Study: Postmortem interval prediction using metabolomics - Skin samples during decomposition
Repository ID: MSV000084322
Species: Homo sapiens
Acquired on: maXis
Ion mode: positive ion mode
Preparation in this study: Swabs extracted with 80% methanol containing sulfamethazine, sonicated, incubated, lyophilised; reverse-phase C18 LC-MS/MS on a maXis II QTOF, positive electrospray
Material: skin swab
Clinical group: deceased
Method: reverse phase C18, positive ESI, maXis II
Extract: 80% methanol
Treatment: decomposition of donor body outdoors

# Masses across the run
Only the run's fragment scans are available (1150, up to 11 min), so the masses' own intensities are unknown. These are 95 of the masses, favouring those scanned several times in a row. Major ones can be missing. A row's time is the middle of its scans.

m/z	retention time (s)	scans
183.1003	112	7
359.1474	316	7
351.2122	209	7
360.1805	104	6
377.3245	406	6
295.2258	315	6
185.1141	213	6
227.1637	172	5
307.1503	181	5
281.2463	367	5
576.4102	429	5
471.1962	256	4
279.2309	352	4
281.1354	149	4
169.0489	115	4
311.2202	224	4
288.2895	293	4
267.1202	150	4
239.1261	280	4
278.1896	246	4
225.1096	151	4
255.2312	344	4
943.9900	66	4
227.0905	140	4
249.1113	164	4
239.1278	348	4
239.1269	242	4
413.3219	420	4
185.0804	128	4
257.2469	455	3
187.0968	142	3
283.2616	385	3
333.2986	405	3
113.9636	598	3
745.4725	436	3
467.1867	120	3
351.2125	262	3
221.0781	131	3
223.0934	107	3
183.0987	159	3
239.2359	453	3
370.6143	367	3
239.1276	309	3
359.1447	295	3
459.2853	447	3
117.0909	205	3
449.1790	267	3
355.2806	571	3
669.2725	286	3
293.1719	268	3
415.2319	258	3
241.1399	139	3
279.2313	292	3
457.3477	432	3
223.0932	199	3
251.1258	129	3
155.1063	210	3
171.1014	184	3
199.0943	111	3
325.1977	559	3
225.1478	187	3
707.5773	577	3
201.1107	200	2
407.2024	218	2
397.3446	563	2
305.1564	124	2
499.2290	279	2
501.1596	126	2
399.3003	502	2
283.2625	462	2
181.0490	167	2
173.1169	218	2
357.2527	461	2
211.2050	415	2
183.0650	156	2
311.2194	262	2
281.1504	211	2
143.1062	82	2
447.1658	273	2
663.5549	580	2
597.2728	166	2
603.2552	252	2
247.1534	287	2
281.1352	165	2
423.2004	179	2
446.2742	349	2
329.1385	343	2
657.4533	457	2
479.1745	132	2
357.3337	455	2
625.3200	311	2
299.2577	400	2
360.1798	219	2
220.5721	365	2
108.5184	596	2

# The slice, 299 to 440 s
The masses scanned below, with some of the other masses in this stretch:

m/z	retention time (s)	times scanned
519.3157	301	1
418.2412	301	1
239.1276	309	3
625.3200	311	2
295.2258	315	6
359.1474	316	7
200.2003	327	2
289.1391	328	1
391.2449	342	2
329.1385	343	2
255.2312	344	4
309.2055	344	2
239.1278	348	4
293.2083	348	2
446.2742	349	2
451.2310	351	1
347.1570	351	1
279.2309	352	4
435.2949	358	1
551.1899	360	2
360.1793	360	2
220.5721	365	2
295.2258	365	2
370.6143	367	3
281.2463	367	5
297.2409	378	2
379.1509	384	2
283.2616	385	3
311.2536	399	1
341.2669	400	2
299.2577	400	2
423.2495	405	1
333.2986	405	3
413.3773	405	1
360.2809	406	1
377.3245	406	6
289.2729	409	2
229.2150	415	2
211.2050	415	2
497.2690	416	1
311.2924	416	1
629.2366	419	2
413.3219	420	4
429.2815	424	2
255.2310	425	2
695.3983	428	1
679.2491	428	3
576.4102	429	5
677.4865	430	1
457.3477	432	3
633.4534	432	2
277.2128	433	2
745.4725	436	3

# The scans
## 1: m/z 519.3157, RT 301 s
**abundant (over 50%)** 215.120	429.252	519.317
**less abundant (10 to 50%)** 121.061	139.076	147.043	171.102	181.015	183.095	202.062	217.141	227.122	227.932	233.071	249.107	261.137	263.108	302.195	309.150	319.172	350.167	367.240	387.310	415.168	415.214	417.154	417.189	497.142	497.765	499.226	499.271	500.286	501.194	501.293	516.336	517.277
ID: Best ion formula, uncertain: C24H48NaO10+. This ion alone may not settle the call. Much of the strong signal is not assigned to this ion.

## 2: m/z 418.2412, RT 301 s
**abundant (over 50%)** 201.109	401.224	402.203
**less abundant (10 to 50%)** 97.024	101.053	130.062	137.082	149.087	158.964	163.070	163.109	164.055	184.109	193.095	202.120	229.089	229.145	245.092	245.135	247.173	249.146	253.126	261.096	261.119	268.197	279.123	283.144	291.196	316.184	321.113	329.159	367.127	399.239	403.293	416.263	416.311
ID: Best ion formula, uncertain: C20H36NO8+. This ion alone may not settle the call.

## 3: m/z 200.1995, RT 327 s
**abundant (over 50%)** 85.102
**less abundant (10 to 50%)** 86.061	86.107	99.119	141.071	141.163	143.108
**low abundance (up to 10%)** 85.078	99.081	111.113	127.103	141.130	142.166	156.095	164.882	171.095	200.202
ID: Composition C12H26NO+; not identified further. This scan alone may not settle the call.
Peak assignments: 200.202 C12H26NO+ precursor | 141.163 C10H21+ (C2H5NO lost) | 99.119 C7H15+ | 99.081 C6H11O+ | 86.061 C4H8NO+ | 85.102 C6H13+

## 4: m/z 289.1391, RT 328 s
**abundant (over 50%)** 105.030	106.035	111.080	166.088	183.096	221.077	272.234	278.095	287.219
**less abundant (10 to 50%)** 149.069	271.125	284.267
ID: Best ion formula, uncertain: C15H22NaO4+. This ion alone may not settle the call.

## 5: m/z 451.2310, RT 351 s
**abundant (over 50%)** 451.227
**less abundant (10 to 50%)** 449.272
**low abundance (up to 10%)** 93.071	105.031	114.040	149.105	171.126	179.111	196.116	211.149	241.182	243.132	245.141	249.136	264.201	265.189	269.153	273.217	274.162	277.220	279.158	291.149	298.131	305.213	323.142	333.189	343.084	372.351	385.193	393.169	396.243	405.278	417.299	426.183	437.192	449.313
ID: Composition C22H36NaO8+; not identified further. This ion alone may not settle the call.

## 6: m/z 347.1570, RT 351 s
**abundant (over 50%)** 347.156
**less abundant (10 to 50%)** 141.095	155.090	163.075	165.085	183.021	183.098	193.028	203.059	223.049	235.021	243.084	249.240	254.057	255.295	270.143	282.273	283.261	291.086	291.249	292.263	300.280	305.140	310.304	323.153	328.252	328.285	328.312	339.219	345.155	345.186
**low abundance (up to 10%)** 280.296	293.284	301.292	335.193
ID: Best ion formula, uncertain: C14H29NaO6P+. This ion alone may not settle the call. Much of the strong signal is not assigned to this ion.

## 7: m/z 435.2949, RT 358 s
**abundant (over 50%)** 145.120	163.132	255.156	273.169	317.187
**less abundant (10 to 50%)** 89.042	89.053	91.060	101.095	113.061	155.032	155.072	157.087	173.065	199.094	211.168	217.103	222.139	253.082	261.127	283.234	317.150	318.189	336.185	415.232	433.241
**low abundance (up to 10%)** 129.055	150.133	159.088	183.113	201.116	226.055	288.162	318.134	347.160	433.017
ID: Tentatively Bis[2-(2-butoxyethoxy)ethyl] hexandioate, CCCCOCCOCCOC(=O)CCCCC(=O)OCCOCCOCCCC or a related isomer (C22H42O8, [M+H]+).

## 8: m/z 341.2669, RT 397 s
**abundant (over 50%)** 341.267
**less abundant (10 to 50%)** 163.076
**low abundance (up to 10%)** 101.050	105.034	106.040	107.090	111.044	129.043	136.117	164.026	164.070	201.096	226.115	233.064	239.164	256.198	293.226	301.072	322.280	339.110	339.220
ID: Best ion formula, uncertain: C20H37O4+. This ion alone may not settle the call.
Peak assignments: 341.267 C20H37O4+ precursor | 163.076 C10H11O2+ | 105.034 C7H5O+

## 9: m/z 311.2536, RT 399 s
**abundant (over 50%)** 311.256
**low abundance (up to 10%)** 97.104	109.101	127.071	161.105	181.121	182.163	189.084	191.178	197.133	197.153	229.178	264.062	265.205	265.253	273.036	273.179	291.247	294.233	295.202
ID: Best ion formula, uncertain: C19H35O3+. This scan alone may not settle the call.

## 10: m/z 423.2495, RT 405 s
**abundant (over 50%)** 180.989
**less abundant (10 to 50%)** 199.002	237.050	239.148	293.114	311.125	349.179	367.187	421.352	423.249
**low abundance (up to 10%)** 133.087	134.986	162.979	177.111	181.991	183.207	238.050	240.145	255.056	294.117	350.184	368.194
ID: Likely dibutyl 2-dibutoxyphosphorylbutanedioate, CCCCOC(=O)CC(C(=O)OCCCC)P(=O)(OCCCC)OCCCC (C20H39O7P, [M+H]+).
Peak assignments: 423.249 C20H40O7P+ precursor | 367.187 C16H32O7P+ (C4H8 lost) | 349.179 C16H30O6P+ (C4H10O lost) | 311.125 C12H24O7P+ | 293.114 C12H22O6P+ | 237.050 C8H14O6P+ | 180.989 C4H6O6P+ | 162.979 C4H4O5P+ | 133.087 C6H13O3+
Structure candidates for C20H39O7P [M+H]+, most likely first: dibutyl 2-dibutoxyphosphorylbutanedioate, CCCCOC(=O)CC(C(=O)OCCCC)P(=O)(OCCCC)OCCCC, p=0.74 | something else, p=0.26

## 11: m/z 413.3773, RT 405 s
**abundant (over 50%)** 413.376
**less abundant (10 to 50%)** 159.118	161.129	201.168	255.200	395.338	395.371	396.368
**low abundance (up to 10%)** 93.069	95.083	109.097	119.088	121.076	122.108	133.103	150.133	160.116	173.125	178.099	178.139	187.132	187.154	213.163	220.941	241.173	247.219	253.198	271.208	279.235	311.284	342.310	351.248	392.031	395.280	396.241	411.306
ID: Best ion formula, uncertain: C29H49O+.

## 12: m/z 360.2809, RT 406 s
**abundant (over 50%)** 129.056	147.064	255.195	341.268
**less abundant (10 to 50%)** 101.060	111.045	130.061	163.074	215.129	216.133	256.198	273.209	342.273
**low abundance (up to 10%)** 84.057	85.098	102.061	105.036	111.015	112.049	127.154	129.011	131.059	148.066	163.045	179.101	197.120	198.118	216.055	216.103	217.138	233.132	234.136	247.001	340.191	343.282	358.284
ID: Best ion formula, uncertain: C20H39O5+. The selected precursor is its M+1 isotope peak.

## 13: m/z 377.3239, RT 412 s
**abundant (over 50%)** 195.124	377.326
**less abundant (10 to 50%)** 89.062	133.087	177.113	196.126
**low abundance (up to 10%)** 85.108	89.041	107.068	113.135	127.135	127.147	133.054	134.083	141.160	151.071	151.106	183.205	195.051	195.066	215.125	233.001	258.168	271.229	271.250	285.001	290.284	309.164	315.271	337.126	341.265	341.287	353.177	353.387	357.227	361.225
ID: Likely formula C21H44O5 ([M+H]+, ion C21H45O5+). This scan alone may not settle the call.
Peak assignments: 377.326 C21H45O5+ precursor | 195.124 C8H19O5+
Structure candidates for C21H44O5 [M+H]+, most likely first: 2-[2-[2-(2-tridecoxyethoxy)ethoxy]ethoxy]ethanol, CCCCCCCCCCCCCOCCOCCOCCOCCO, p=0.31 | 2-[2-[2-(2-tridecan-6-yloxyethoxy)ethoxy]ethoxy]ethanol, CCCCCCCC(CCCCC)OCCOCCOCCOCCO, p=0.05 | 1-[2-[2-[2-(2-pentoxyethoxy)ethoxy]ethoxy]ethoxy]octane, CCCCCCCCOCCOCCOCCOCCOCCCCC, p=0.04 | 1-[2-[2-[2-(2-hexoxyethoxy)ethoxy]ethoxy]ethoxy]heptane, CCCCCCCOCCOCCOCCOCCOCCCCCC, p=0.04 | 2-[2-[2-(2-tridecan-5-yloxyethoxy)ethoxy]ethoxy]ethanol, CCCCCCCCC(CCCC)OCCOCCOCCOCCO, p=0.03 | something else, p=0.53

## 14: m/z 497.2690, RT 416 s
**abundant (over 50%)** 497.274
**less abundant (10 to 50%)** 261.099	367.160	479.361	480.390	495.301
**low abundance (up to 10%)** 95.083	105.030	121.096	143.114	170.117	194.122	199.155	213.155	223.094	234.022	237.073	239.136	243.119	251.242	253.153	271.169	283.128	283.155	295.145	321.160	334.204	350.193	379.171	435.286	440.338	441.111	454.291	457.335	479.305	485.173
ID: Composition C24H42NaO9+; not identified further. This ion alone may not settle the call.

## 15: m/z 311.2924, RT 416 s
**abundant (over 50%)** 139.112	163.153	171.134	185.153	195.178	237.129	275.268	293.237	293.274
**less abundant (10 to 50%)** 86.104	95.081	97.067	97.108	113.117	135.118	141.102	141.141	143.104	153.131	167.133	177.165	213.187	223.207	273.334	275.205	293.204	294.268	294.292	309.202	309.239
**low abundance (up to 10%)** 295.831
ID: Best ion formula, uncertain: C20H39O2+.

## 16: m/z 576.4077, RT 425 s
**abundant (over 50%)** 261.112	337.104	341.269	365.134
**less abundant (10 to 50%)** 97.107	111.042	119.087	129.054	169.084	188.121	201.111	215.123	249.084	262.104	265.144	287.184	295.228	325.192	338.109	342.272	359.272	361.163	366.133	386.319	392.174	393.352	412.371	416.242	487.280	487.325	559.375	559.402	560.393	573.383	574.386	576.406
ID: Likely formula C30H54O9 ([M+NH4]+, ion C30H58NO9+). Class: Fatty Acyls. This scan alone may not settle the call.
Peak assignments: 576.406 C30H58NO9+ precursor | 487.325 C26H47O8+ (C4H11NO lost) | 393.352 C29H45+ | 341.269 C20H37O4+ | 295.228 C18H31O3+ | 287.184 C15H27O5+ | 265.144 C15H21O4+ | 261.112 C15H17O4+ | 201.111 C10H17O4+ | 129.054 C6H9O3+ | 119.087 C9H11+

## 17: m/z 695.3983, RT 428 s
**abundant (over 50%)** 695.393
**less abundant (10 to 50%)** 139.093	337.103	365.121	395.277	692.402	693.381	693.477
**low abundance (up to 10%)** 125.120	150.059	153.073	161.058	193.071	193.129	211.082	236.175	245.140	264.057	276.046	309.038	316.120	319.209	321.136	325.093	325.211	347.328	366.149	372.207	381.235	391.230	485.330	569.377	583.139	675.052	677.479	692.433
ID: Formula: undetermined. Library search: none.

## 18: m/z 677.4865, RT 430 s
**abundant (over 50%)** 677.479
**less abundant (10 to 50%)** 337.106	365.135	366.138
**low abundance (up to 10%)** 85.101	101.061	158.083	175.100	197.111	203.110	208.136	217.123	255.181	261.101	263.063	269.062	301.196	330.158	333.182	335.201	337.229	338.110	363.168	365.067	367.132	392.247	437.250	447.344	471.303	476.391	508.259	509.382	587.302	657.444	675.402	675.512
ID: Small ions: 101.061 C5H9O2+, 85.101 C6H13+. Formula: undetermined. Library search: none.

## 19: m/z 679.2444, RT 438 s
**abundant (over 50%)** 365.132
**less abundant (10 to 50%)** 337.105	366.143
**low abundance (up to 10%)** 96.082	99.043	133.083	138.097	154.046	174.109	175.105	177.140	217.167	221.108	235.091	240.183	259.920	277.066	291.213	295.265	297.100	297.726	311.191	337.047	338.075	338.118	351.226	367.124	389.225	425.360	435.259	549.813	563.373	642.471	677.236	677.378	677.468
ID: Formula: undetermined. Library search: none.

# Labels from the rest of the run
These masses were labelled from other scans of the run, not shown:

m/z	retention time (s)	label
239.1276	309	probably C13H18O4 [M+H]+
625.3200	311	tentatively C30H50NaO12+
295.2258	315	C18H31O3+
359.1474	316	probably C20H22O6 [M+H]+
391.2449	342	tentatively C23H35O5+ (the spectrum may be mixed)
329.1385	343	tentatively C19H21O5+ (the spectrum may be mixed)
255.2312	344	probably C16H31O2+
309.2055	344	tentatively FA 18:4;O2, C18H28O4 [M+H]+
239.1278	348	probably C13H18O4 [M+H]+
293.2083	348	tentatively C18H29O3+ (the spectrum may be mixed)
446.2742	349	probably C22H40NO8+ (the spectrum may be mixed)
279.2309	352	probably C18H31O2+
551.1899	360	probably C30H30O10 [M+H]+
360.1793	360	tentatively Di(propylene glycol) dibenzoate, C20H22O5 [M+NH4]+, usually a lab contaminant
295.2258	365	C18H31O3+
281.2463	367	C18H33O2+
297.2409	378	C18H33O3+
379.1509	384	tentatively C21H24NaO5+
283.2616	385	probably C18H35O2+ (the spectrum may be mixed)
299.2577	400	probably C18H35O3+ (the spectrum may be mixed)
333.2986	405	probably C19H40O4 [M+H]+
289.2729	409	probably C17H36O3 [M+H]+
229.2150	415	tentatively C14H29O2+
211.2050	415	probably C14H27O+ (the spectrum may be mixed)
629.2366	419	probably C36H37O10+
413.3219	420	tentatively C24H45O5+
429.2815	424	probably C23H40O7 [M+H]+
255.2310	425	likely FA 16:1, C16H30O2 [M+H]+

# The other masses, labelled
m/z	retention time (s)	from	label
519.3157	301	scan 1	tentatively C24H48NaO10+ (the spectrum may be mixed)
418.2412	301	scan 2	tentatively C20H36NO8+
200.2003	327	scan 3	probably C12H26NO+
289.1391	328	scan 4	tentatively C15H22NaO4+
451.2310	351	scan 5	probably C22H36NaO8+
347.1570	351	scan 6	tentatively C14H29NaO6P+ (the spectrum may be mixed)
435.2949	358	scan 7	tentatively Bis[2-(2-butoxyethoxy)ethyl] hexandioate or an isomer, C22H42O8 [M+H]+, usually a lab contaminant
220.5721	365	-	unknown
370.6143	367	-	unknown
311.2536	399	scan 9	tentatively C19H35O3+
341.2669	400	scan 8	tentatively C20H37O4+
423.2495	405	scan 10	likely dibutyl 2-dibutoxyphosphorylbutanedioate, C20H39O7P [M+H]+, usually a lab contaminant
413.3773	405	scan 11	tentatively C29H49O+
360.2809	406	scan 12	perhaps an isotope peak of C20H39O5+
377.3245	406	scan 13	probably C21H44O5 [M+H]+
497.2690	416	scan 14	probably C24H42NaO9+
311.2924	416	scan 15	tentatively C20H39O2+
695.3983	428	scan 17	unknown
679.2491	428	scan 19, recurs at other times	unknown (perhaps background, or a peak's tail)
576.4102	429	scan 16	probably C30H54O9 [M+NH4]+
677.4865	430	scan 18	unknown
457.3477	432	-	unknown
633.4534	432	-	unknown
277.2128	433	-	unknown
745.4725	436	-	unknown